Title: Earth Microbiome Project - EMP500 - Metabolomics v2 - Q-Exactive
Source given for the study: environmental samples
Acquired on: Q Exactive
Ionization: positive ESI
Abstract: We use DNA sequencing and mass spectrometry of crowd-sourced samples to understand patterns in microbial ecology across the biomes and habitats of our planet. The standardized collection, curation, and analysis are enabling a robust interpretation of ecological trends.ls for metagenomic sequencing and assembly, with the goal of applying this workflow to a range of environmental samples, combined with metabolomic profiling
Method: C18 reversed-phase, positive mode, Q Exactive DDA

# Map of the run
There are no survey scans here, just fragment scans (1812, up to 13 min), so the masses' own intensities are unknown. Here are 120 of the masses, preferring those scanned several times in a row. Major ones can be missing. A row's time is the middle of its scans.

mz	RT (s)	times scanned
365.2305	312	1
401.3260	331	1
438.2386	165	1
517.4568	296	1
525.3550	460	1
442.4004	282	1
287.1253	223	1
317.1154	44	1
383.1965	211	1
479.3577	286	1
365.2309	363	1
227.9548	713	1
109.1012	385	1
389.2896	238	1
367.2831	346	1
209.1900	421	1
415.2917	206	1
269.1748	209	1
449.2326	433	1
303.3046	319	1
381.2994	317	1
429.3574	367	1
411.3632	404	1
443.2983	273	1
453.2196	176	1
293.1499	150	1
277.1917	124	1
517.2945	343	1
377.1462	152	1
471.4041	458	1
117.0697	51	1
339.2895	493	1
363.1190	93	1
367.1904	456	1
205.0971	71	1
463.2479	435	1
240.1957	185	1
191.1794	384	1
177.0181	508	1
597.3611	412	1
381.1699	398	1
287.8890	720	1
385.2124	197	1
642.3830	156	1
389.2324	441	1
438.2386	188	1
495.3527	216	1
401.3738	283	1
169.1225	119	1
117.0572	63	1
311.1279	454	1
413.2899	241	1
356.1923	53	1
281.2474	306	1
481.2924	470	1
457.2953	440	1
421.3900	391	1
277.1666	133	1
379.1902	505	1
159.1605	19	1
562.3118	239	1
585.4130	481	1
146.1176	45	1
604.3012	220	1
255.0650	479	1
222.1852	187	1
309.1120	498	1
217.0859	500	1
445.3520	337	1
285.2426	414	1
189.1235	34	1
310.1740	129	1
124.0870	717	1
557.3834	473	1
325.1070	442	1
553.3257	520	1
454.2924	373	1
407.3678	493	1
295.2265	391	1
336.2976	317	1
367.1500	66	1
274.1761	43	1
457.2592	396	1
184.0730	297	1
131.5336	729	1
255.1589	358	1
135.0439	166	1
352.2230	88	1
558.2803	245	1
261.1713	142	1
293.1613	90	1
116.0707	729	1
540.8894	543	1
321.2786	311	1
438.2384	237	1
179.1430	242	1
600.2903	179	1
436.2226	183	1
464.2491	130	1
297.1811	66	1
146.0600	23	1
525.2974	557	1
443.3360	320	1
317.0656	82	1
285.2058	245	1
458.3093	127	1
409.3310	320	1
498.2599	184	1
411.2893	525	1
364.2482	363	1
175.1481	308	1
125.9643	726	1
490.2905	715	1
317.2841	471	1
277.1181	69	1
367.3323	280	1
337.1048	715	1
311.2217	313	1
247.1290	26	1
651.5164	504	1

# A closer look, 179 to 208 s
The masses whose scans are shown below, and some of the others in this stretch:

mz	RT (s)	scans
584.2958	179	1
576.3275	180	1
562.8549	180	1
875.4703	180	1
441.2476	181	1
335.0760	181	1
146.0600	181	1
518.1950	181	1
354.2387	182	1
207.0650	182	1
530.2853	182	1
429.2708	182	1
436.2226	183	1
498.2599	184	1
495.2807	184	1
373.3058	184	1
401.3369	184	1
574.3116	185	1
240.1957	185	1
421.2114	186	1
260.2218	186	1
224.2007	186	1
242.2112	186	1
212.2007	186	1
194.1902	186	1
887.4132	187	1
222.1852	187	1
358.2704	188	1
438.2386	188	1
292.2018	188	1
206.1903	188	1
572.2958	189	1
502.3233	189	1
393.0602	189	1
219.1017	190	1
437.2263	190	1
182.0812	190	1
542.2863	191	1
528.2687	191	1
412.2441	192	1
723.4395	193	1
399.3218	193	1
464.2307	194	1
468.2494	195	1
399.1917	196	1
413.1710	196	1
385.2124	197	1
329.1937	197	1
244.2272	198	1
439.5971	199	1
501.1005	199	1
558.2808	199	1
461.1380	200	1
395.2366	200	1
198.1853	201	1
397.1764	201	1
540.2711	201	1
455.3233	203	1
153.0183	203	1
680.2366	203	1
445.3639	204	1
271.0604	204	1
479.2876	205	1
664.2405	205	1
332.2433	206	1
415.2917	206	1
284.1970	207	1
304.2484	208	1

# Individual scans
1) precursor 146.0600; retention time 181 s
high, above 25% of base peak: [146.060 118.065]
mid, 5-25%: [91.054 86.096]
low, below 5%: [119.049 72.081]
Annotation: The ion is C9H8NO+.
Annotated peaks: 91.054 C7H7+ loss of C2HNO; 118.065 C8H8N+ loss of CO; 146.060 C9H8NO+ precursor

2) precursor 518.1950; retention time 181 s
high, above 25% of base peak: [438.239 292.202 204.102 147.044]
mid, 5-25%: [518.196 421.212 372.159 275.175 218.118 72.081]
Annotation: Ion C25H32N3O7S+, likely [M+H]+ of C25H31N3O7S; structure open.
Annotated peaks: 72.081 C4H10N+; 147.044 C9H7O2+; 204.102 C12H14NO2+; 218.118 C13H16NO2+; 275.175 C16H23N2O2+; 292.202 C16H26N3O2+; 421.212 C25H29N2O4+ loss of H3NO3S; 438.239 C25H32N3O4+ loss of SO3; 518.196 C25H32N3O7S+ precursor

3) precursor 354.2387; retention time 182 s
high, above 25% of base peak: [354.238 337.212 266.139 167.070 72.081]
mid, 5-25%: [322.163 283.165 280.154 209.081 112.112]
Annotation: Ion C18H32N3O4+, likely [M+H]+ of C18H31N3O4; structure open.
Possible structures for C18H31N3O4 [M+H]+ (probability): COc1cc(CCC(=O)NCCCNCCCCN)cc(OC)c1O (in silico), p=15%; COc1cc(CCC(=O)NCCCCNCCCN)cc(OC)c1O (in silico), p=3%; something else, p=82%
Annotated peaks: 72.081 C4H10N+; 112.112 C7H14N+; 167.070 C9H11O3+; 209.081 C11H13O4+; 266.139 C14H20NO4+ loss of C4H12N2; 280.154 C15H22NO4+ loss of C3H10N2; 283.165 C14H23N2O4+ loss of C4H9N; 337.212 C18H29N2O4+ loss of NH3; 354.238 C18H32N3O4+ precursor

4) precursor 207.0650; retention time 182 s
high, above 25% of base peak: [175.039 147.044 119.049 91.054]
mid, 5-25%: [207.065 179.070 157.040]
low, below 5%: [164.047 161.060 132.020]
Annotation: The ion is C11H11O4+.
Annotated peaks: 91.054 C7H7+; 119.049 C8H7O+ loss of C3H4O3; 147.044 C9H7O2+ loss of C2H4O2; 161.060 C10H9O2+ loss of CH2O2; 175.039 C10H7O3+ loss of CH4O; 179.070 C10H11O3+ loss of CO; 207.065 C11H11O4+ precursor

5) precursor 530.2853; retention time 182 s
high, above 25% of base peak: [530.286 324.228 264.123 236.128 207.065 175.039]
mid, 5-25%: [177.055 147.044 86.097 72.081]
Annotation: Ion C28H40N3O7+, likely [M+H]+ of C28H39N3O7; structure open.
Possible structures for C28H39N3O7 [M+H]+ (probability): COc1cc(CCC(=O)NCCCCNCCCNC(=O)C=Cc2cc(OC)c(O)c(OC)c2)ccc1O (in silico), p=4%; COc1cc(CCC(=O)NCCCCN(CCCN)C(=O)C=Cc2cc(OC)c(O)c(OC)c2)ccc1O (in silico), p=4%; COc1cc(CCC(=O)NCCCNCCCCNC(=O)C=Cc2cc(OC)c(O)c(OC)c2)ccc1O (in silico), p=3%; something else, p=89%
Annotated peaks: 72.081 C4H10N+; 86.097 C5H12N+; 147.044 C9H7O2+; 175.039 C10H7O3+; 177.055 C10H9O3+; 207.065 C11H11O4+; 236.128 C13H18NO3+; 264.123 C14H18NO4+; 324.228 C17H30N3O3+; 530.286 C28H40N3O7+ precursor

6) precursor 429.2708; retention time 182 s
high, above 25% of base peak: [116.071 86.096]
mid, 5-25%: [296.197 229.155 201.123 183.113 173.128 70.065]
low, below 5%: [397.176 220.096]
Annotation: Ion C20H37N4O6+, likely [M+H]+ of C20H36N4O6; structure open. Likely class: Polypeptides.
Annotated peaks: 70.065 C4H8N+; 86.096 C5H12N+; 116.071 C5H10NO2+; 173.128 C8H17N2O2+; 183.113 C9H15N2O2+; 201.123 C9H17N2O3+; 229.155 C11H21N2O3+; 296.197 C15H26N3O3+

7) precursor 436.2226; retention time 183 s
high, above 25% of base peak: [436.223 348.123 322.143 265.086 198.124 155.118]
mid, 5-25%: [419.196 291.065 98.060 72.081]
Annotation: Ion C25H30N3O4+, likely [M+H]+ of C25H29N3O4; structure open.
Possible structures for C25H29N3O4 [M+H]+ (probability): Cadabicine, O=C1C=Cc2ccc(O)c(c2)Oc2ccc(cc2)C=CC(=O)NCCCNCCCCN1, p=19%; O=C1C=Cc2ccc(cc2)Oc2cc(ccc2O)C=CC(=O)NCCCNCCCCN1 (in silico), p=3%; something else, p=78%
Annotated peaks: 72.081 C4H10N+; 98.060 C5H8NO+; 155.118 C8H15N2O+; 198.124 C9H16N3O2+; 265.086 C17H13O3+; 291.065 C18H11O4+; 322.143 C20H20NO3+; 348.123 C21H18NO4+ loss of C4H12N2; 419.196 C25H27N2O4+ loss of NH3; 436.223 C25H30N3O4+ precursor

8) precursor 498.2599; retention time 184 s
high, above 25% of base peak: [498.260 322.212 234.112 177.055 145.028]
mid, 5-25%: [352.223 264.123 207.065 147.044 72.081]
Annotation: [M+H]+ of C27H35N3O6. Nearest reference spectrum Di-feruloyl-spermidine, COc1cc(C=CC(=O)NCCCCNCCCNC(=O)C=Cc2ccc(O)c(OC)c2)ccc1O; the fit is partial, so an isomer is as likely.
Annotated peaks: 145.028 C9H5O2+; 177.055 C10H9O3+; 234.112 C13H16NO3+; 322.212 C17H28N3O3+; 498.260 C27H36N3O6+ precursor

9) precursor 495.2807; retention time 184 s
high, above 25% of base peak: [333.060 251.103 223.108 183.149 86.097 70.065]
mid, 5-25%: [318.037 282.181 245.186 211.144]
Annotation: Fragments with one fitting formula: 86.097 C5H12N+, 70.065 C4H8N+. Often a marker: 86.097 (leucine or isoleucine immonium), 70.065 (proline immonium); isomers are possible.

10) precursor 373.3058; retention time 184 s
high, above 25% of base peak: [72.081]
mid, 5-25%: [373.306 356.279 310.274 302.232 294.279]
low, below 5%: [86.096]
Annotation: Ion C20H41N2O4+, likely [M+H]+ of C20H40N2O4; structure open.
Annotated peaks: 72.081 C4H10N+; 294.279 C19H36NO+ loss of CH5NO3; 302.232 C16H32NO4+ loss of C4H9N; 310.274 C19H36NO2+ loss of CH5NO2; 356.279 C20H38NO4+ loss of NH3; 373.306 C20H41N2O4+ precursor

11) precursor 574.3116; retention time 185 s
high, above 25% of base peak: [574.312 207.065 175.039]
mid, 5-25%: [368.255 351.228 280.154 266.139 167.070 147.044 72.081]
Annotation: Ion C30H44N3O8+, likely [M+H]+ of C30H43N3O8; structure open.
Possible structures for C30H43N3O8 [M+H]+ (probability): COc1cc(C=CC(=O)NCCCCNCCCCNC(=O)CCc2cc(OC)c(O)c(OC)c2)cc(OC)c1O (in silico), p=19%; something else, p=81%
Annotated peaks: 72.081 C4H10N+; 147.044 C9H7O2+; 167.070 C9H11O3+; 175.039 C10H7O3+; 207.065 C11H11O4+; 266.139 C14H20NO4+; 280.154 C15H22NO4+; 351.228 C19H31N2O4+; 368.255 C19H34N3O4+; 574.312 C30H44N3O8+ precursor

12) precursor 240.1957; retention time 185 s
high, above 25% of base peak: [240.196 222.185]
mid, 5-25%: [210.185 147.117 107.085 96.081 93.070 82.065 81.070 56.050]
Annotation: The ion is C14H26NO2+.
Annotated peaks: 56.050 C3H6N+; 81.070 C6H9+; 82.065 C5H8N+; 93.070 C7H9+; 96.081 C6H10N+; 107.085 C8H11+; 147.117 C11H15+; 210.185 C13H24NO+ loss of CH2O; 222.185 C14H24NO+ loss of H2O; 240.196 C14H26NO2+ precursor

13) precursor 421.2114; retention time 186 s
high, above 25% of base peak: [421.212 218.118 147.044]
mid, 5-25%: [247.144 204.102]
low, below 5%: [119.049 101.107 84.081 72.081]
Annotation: Tentative composition C25H29N2O4+. Another ion of the same compound would help confirm this.
Annotated peaks: 147.044 C9H7O2+; 204.102 C12H14NO2+; 218.118 C13H16NO2+; 247.144 C14H19N2O2+; 421.212 C25H29N2O4+ precursor

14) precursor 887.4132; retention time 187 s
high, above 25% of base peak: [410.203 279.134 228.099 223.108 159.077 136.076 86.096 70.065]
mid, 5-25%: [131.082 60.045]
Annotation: Fragments with one fitting formula: 159.077 C6H11N2O3+, 136.076 C8H10NO+, 131.082 C5H11N2O2+, 86.096 C5H12N+, 70.065 C4H8N+, 60.045 C2H6NO+. Often a marker: 136.076 (tyrosine immonium), 86.096 (leucine or isoleucine immonium), 70.065 (proline immonium); isomers are possible.

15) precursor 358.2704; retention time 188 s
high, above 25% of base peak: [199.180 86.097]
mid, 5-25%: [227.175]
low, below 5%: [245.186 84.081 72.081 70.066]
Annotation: Ion C18H36N3O4+, likely [M+H]+ of C18H35N3O4; structure open.
Possible structures for C18H35N3O4 [M+H]+ (probability): Leu-leu-leu, CC(C)CC(N)C(=O)NC(CC(C)C)C(=O)NC(CC(C)C)C(=O)O, p=15%; Ile-Ile-Ile, CCC(C)C(N)C(=O)NC(C(=O)NC(C(=O)O)C(C)CC)C(C)CC, p=4%; something else, p=81%
Annotated peaks: 70.066 C4H8N+; 86.097 C5H12N+; 199.180 C11H23N2O+; 227.175 C12H23N2O2+; 245.186 C12H25N2O3+

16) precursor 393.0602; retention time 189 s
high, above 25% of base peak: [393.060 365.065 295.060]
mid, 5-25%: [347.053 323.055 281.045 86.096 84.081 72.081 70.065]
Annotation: Precursor loses CO to 365.065, CH2O2 to 347.053. Candidate ion formulas, none certain: C13H17N2O10S+ 0.75. Top candidate: [M+H]+ of C13H16N2O10S. If C13H17N2O10S+: assigned product ions: 365.065 C12H17N2O9S+, 347.053 C12H15N2O8S+, 323.055 C10H15N2O8S+, 295.060 C9H15N2O7S+, 281.045 C8H13N2O7S+, 86.096 C5H12N+, 84.081 C5H10N+, 72.081 C4H10N+, 70.065 C4H8N+.

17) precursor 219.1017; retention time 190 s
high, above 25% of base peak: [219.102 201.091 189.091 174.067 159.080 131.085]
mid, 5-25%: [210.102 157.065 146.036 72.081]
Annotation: The ion is C13H15O3+.
Annotated peaks: 131.085 C10H11+ loss of C3H4O3; 146.036 C9H6O2+•; 157.065 C11H9O+ loss of C2H6O2; 159.080 C11H11O+ loss of C2H4O2; 174.067 C11H10O2+•; 189.091 C12H13O2+ loss of CH2O; 201.091 C13H13O2+ loss of H2O; 219.102 C13H15O3+ precursor

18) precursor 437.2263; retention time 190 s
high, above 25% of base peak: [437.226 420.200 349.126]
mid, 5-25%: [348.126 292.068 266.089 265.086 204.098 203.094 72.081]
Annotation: Precursor loses NH3 to 420.200. Fragments with one fitting formula: 72.081 C4H10N+.

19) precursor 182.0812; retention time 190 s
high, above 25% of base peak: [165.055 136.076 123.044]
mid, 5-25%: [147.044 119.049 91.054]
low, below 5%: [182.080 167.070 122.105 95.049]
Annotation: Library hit: Tyrosine; C9H11NO3; [M+H]+; c1(O)ccc(CC(N)C(=O)O)cc1. A positional isomer or stereoisomer could give the same spectrum.
Annotated peaks: 91.054 C7H7+ loss of C2H5NO3; 95.049 C6H7O+ loss of C3H5NO2; 119.049 C8H7O+ loss of CH5NO2; 123.044 C7H7O2+ loss of C2H5NO; 136.076 C8H10NO+ loss of CH2O2; 147.044 C9H7O2+ loss of H2O + NH3; 165.055 C9H9O3+ loss of NH3; 182.080 C9H12NO3+ precursor

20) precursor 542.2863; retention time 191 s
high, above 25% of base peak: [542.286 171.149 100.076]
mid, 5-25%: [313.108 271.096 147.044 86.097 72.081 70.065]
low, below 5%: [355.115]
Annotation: Ion C29H40N3O7+, likely [M+H]+ of C29H39N3O7; structure open.
Annotated peaks: 70.065 C4H8N+; 72.081 C4H10N+; 86.097 C5H12N+; 100.076 C5H10NO+; 147.044 C9H7O2+; 171.149 C9H19N2O+; 271.096 C16H15O4+; 313.108 C18H17O5+; 542.286 C29H40N3O7+ precursor

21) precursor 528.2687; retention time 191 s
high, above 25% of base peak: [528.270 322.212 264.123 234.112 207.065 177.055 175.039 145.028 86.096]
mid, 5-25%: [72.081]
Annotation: Ion C28H38N3O7+, likely [M+H]+ of C28H37N3O7; structure open.
Possible structures for C28H37N3O7 [M+H]+ (probability): COc1cc(C=CC(=O)NCCCCNCCCNC(=O)C=Cc2cc(OC)c(O)c(OC)c2)ccc1O, p=4%; COc1cc(C=CC(=O)NCCCN(CCCCN)C(=O)C=Cc2cc(OC)c(O)c(OC)c2)ccc1O, p=4%; COc1cc(C=CC(=O)NCCCNCCCCNC(=O)C=Cc2cc(OC)c(O)c(OC)c2)ccc1O, p=3%; something else, p=89%
Annotated peaks: 72.081 C4H10N+; 86.096 C5H12N+; 145.028 C9H5O2+; 175.039 C10H7O3+; 177.055 C10H9O3+; 207.065 C11H11O4+; 234.112 C13H16NO3+; 264.123 C14H18NO4+; 322.212 C17H28N3O3+; 528.270 C28H38N3O7+ precursor

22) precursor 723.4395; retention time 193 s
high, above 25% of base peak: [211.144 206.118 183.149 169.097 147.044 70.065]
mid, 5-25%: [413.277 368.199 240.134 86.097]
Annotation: Fragments with one fitting formula: 169.097 C8H13N2O2+, 86.097 C5H12N+, 70.065 C4H8N+. Often a marker: 86.097 (leucine or isoleucine immonium), 70.065 (proline immonium); isomers are possible.

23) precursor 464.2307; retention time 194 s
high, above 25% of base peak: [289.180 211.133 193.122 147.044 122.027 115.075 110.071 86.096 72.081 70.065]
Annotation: Ion C21H38NO8S+, likely [M+H]+ of C21H37NO8S; structure open.
Annotated peaks: 70.065 C4H8N+; 72.081 C4H10N+; 86.096 C5H12N+; 115.075 C6H11O2+; 122.027 C3H8NO2S+; 147.044 C9H7O2+; 193.122 C12H17O2+; 211.133 C12H19O3+; 289.180 C18H25O3+

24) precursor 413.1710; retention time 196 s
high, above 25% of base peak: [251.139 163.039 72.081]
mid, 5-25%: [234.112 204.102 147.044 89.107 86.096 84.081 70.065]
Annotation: [M+H]+ of C22H24N2O6; best candidate, uncertain: Dicaffeoylputrescine, O=C(C=Cc1ccc(O)c(O)c1)NCCCCNC(=O)C=Cc1ccc(O)c(O)c1. Likely class: Cinnamic acids and derivatives.
Possible structures for C22H24N2O6 [M+H]+ (probability): Dicaffeoylputrescine, O=C(C=Cc1ccc(O)c(O)c1)NCCCCNC(=O)C=Cc1ccc(O)c(O)c1, p=62%; something else, p=38%
Annotated peaks: 70.065 C4H8N+; 72.081 C4H10N+; 84.081 C5H10N+; 86.096 C5H12N+; 89.107 C4H13N2+; 147.044 C9H7O2+; 163.039 C9H7O3+; 204.102 C12H14NO2+; 234.112 C13H16NO3+; 251.139 C13H19N2O3+

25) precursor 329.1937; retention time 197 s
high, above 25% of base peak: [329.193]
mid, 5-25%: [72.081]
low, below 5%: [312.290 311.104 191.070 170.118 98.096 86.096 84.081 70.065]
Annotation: Tentative composition C13H25N6O4+. This spectrum alone may not be enough to confirm it.
Possible structures for C13H24N6O4 [M+H]+ (probability): H-Gly-Pro-Arg-OH, NCC(=O)N1CCCC1C(=O)NC(CCCN=C(N)N)C(=O)O, p=35%; something else, p=65%
Annotated peaks: 70.065 C4H8N+; 72.081 C4H10N+; 84.081 C5H10N+; 86.096 C5H12N+; 98.096 C6H12N+; 170.118 C9H16NO2+; 329.193 C13H25N6O4+ precursor

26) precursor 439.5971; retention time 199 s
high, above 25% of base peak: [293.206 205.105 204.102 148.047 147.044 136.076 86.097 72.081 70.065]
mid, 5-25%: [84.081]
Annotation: Fragments with one fitting formula: 136.076 C8H10NO+, 86.097 C5H12N+, 84.081 C5H10N+, 72.081 C4H10N+, 70.065 C4H8N+. Often a marker: 136.076 (tyrosine immonium), 86.097 (leucine or isoleucine immonium), 84.081 (lysine or pipecolate immonium); isomers are possible.

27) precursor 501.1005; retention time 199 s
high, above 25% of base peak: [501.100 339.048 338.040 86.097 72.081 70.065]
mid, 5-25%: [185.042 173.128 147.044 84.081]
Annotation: Precursor loses C6H10O5 to 339.048. Fragments with one fitting formula: 173.128 C8H17N2O2+, 86.097 C5H12N+, 84.081 C5H10N+, 72.081 C4H10N+, 70.065 C4H8N+. Often a marker: 86.097 (leucine or isoleucine immonium), 84.081 (lysine or pipecolate immonium), 70.065 (proline immonium); isomers are possible. Candidate ion formulas, none certain: C20H17N6O10+ 0.10.

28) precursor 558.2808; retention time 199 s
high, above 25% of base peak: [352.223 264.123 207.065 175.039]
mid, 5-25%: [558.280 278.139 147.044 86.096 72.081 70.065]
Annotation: Tentatively N(1),N(8)-bis(sinapoyl)-spermidine, COc1cc(C=CC(=O)NCCCCNCCCNC(=O)C=Cc2cc(OC)c(O)c(OC)c2)cc(OC)c1O or a related isomer (C29H39N3O8, [M+H]+).
Possible structures for C29H39N3O8 [M+H]+ (probability): N(1),N(8)-bis(sinapoyl)-spermidine, COc1cc(C=CC(=O)NCCCCNCCCNC(=O)C=Cc2cc(OC)c(O)c(OC)c2)cc(OC)c1O, p=40%; COc1cc(C=CC(=O)NCCCCN(CCCN)C(=O)C=Cc2cc(OC)c(O)c(OC)c2)cc(OC)c1O, p=11%; COc1cc(C=CC(=O)NCCCN(CCCCN)C(=O)C=Cc2cc(OC)c(O)c(OC)c2)cc(OC)c1O, p=9%; something else, p=40%
Annotated peaks: 70.065 C4H8N+; 72.081 C4H10N+; 86.096 C5H12N+; 147.044 C9H7O2+; 175.039 C10H7O3+; 207.065 C11H11O4+; 264.123 C14H18NO4+; 278.139 C15H20NO4+; 352.223 C18H30N3O4+; 558.280 C29H40N3O8+ precursor

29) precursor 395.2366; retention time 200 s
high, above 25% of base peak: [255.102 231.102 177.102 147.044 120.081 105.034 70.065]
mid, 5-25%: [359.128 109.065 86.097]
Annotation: Fragments with one fitting formula: 120.081 C8H10N+, 109.065 C7H9O+, 86.097 C5H12N+, 70.065 C4H8N+. Often a marker: 120.081 (phenylalanine immonium), 86.097 (leucine or isoleucine immonium), 70.065 (proline immonium); isomers are possible. Candidate ion formulas, none certain: C21H35N2O3S+ 0.26.

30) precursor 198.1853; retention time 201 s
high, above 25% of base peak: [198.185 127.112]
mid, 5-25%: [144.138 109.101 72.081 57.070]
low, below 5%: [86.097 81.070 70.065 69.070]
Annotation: The ion is C12H24NO+.
Annotated peaks: 57.070 C4H9+; 69.070 C5H9+; 70.065 C4H8N+; 72.081 C4H10N+; 81.070 C6H9+; 86.097 C5H12N+; 109.101 C8H13+ loss of C4H11NO; 127.112 C8H15O+ loss of C4H9N; 144.138 C8H18NO+ loss of C4H6; 198.185 C12H24NO+ precursor

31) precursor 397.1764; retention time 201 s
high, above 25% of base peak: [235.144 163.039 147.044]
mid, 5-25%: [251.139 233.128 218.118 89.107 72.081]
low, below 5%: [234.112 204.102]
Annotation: [M+H]+ of C22H24N2O5, probably O=C(C=Cc1ccc(O)cc1)NCCCCNC(=O)C=Cc1ccc(O)c(O)c1. Likely class: Cinnamic acids and derivatives.
Possible structures for C22H24N2O5 [M+H]+ (probability): O=C(C=Cc1ccc(O)cc1)NCCCCNC(=O)C=Cc1ccc(O)c(O)c1, p=74%; something else, p=26%
Annotated peaks: 72.081 C4H10N+; 89.107 C4H13N2+; 147.044 C9H7O2+ coumaroyl acylium; 163.039 C9H7O3+ caffeoyl acylium; 204.102 C12H14NO2+; 218.118 C13H16NO2+; 233.128 C13H17N2O2+; 234.112 C13H16NO3+; 235.144 C13H19N2O2+; 251.139 C13H19N2O3+

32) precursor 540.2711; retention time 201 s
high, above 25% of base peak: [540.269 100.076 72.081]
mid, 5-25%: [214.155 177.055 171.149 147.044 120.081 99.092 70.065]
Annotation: Ion C29H38N3O7+, likely [M+H]+ of C29H37N3O7; structure open.
Annotated peaks: 70.065 C4H8N+; 72.081 C4H10N+; 99.092 C5H11N2+; 100.076 C5H10NO+; 120.081 C8H10N+; 147.044 C9H7O2+; 171.149 C9H19N2O+; 177.055 C10H9O3+; 214.155 C10H20N3O2+; 540.269 C29H38N3O7+ precursor

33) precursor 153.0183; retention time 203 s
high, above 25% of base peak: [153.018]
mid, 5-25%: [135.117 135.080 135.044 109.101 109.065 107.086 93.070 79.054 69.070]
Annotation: Tentative composition C7H5O4+. Possibly formed in the source.

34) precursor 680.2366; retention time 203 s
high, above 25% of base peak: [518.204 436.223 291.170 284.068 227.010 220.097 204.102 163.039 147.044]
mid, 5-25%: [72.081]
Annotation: Fragments with one fitting formula: 72.081 C4H10N+.

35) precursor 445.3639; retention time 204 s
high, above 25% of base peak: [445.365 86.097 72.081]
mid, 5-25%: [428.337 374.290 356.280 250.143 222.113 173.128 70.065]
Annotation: The ion is C24H49N2O5+.
Annotated peaks: 70.065 C4H8N+; 72.081 C4H10N+; 86.097 C5H12N+; 173.128 C8H17N2O2+; 222.113 C12H16NO3+; 356.280 C20H38NO4+ loss of C4H11NO; 374.290 C20H40NO5+ loss of C4H9N; 428.337 C24H46NO5+ loss of NH3; 445.365 C24H49N2O5+ precursor

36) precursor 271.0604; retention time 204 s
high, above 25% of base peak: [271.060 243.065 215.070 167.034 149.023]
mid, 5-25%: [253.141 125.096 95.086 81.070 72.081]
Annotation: The ion is C15H11O5+.
Annotated peaks: 149.023 C8H5O3+; 167.034 C8H7O4+; 215.070 C13H11O3+ loss of C2O2; 243.065 C14H11O4+ loss of CO; 271.060 C15H11O5+ precursor

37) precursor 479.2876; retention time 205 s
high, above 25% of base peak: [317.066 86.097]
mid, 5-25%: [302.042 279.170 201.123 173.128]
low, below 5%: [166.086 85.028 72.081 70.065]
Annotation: Fragments with one fitting formula: 173.128 C8H17N2O2+, 86.097 C5H12N+. Often a marker: 86.097 (leucine or isoleucine immonium); isomers are possible.

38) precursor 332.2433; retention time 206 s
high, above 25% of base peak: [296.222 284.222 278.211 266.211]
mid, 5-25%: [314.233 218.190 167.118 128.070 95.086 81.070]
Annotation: Ion C17H34NO5+, likely [M+H]+ of C17H33NO5; structure open.
Annotated peaks: 81.070 C6H9+; 95.086 C7H11+; 128.070 C6H10NO2+; 218.190 C15H24N+; 266.211 C16H28NO2+; 278.211 C17H28NO2+ loss of 3 H2O; 284.222 C16H30NO3+ loss of CH4O2; 296.222 C17H30NO3+ loss of 2 H2O; 314.233 C17H32NO4+ loss of H2O

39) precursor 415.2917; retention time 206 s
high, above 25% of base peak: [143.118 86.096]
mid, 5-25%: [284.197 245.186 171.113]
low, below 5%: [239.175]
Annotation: Tentatively CC(C)CC(NC(=O)C(CC(C)C)NC(=O)C(NC(=O)C(C)N)C(C)C)C(=O)O or a related isomer (C20H38N4O5, [M+H]+). Likely class: Polypeptides.
Annotated peaks: 86.096 C5H12N+; 143.118 C7H15N2O+; 171.113 C8H15N2O2+; 245.186 C12H25N2O3+; 284.197 C14H26N3O3+

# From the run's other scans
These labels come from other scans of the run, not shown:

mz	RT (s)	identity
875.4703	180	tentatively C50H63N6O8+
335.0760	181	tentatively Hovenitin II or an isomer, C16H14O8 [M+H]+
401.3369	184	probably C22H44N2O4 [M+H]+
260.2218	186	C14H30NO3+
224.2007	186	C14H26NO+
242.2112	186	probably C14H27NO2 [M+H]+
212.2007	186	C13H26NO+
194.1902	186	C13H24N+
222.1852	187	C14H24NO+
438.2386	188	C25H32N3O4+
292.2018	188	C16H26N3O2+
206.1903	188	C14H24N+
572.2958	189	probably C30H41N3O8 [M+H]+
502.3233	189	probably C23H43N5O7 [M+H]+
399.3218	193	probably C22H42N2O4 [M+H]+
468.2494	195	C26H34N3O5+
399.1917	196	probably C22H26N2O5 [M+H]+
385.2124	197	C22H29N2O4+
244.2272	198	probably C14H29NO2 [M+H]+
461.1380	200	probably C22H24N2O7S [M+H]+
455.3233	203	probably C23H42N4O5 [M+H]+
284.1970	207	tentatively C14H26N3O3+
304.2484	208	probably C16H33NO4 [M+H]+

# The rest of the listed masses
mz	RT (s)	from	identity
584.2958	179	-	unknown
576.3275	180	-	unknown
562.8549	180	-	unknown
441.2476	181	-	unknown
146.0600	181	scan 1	C9H8NO+
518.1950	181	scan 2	probably C25H31N3O7S [M+H]+
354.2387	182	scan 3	probably C18H31N3O4 [M+H]+
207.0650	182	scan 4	C11H11O4+
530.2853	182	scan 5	probably C28H39N3O7 [M+H]+
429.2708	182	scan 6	probably C20H36N4O6 [M+H]+
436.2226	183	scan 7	probably C25H29N3O4 [M+H]+
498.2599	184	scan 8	tentatively Di-feruloyl-spermidine or an isomer, C27H35N3O6 [M+H]+
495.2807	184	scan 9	unknown
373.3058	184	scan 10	probably C20H40N2O4 [M+H]+
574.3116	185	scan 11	probably C30H43N3O8 [M+H]+
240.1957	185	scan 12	C14H26NO2+
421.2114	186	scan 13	tentatively C25H29N2O4+
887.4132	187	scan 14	unknown
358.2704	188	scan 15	probably C18H35N3O4 [M+H]+
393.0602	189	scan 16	unknown
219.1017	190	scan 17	C13H15O3+
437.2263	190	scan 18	unknown
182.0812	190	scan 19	putatively Tyrosine, C9H11NO3 [M+H]+
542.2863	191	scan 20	probably C29H39N3O7 [M+H]+
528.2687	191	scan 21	probably C28H37N3O7 [M+H]+
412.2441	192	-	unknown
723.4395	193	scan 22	unknown
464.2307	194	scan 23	probably C21H37NO8S [M+H]+
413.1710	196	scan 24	tentatively Dicaffeoylputrescine, C22H24N2O6 [M+H]+
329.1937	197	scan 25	tentatively C13H25N6O4+
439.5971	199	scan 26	unknown
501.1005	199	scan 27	unknown
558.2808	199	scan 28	tentatively N(1),N(8)-bis(sinapoyl)-spermidine or an isomer, C29H39N3O8 [M+H]+
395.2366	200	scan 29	unknown
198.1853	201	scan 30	C12H24NO+
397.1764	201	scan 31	likely O=C(C=Cc1ccc(O)cc1)NCCCCNC(=O)C=Cc1ccc(O)c(O)c1, C22H24N2O5 [M+H]+
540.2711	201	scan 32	probably C29H37N3O7 [M+H]+
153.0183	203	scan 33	tentatively C7H5O4+
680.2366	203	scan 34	unknown
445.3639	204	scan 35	C24H49N2O5+
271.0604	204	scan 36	C15H11O5+
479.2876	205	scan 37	unknown
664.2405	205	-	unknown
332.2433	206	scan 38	probably C17H33NO5 [M+H]+
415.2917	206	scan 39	tentatively CC(C)CC(NC(=O)C(CC(C)C)NC(=O)C(NC(=O)C(C)N)C(C)C)C(=O)O or an isomer, C20H38N4O5 [M+H]+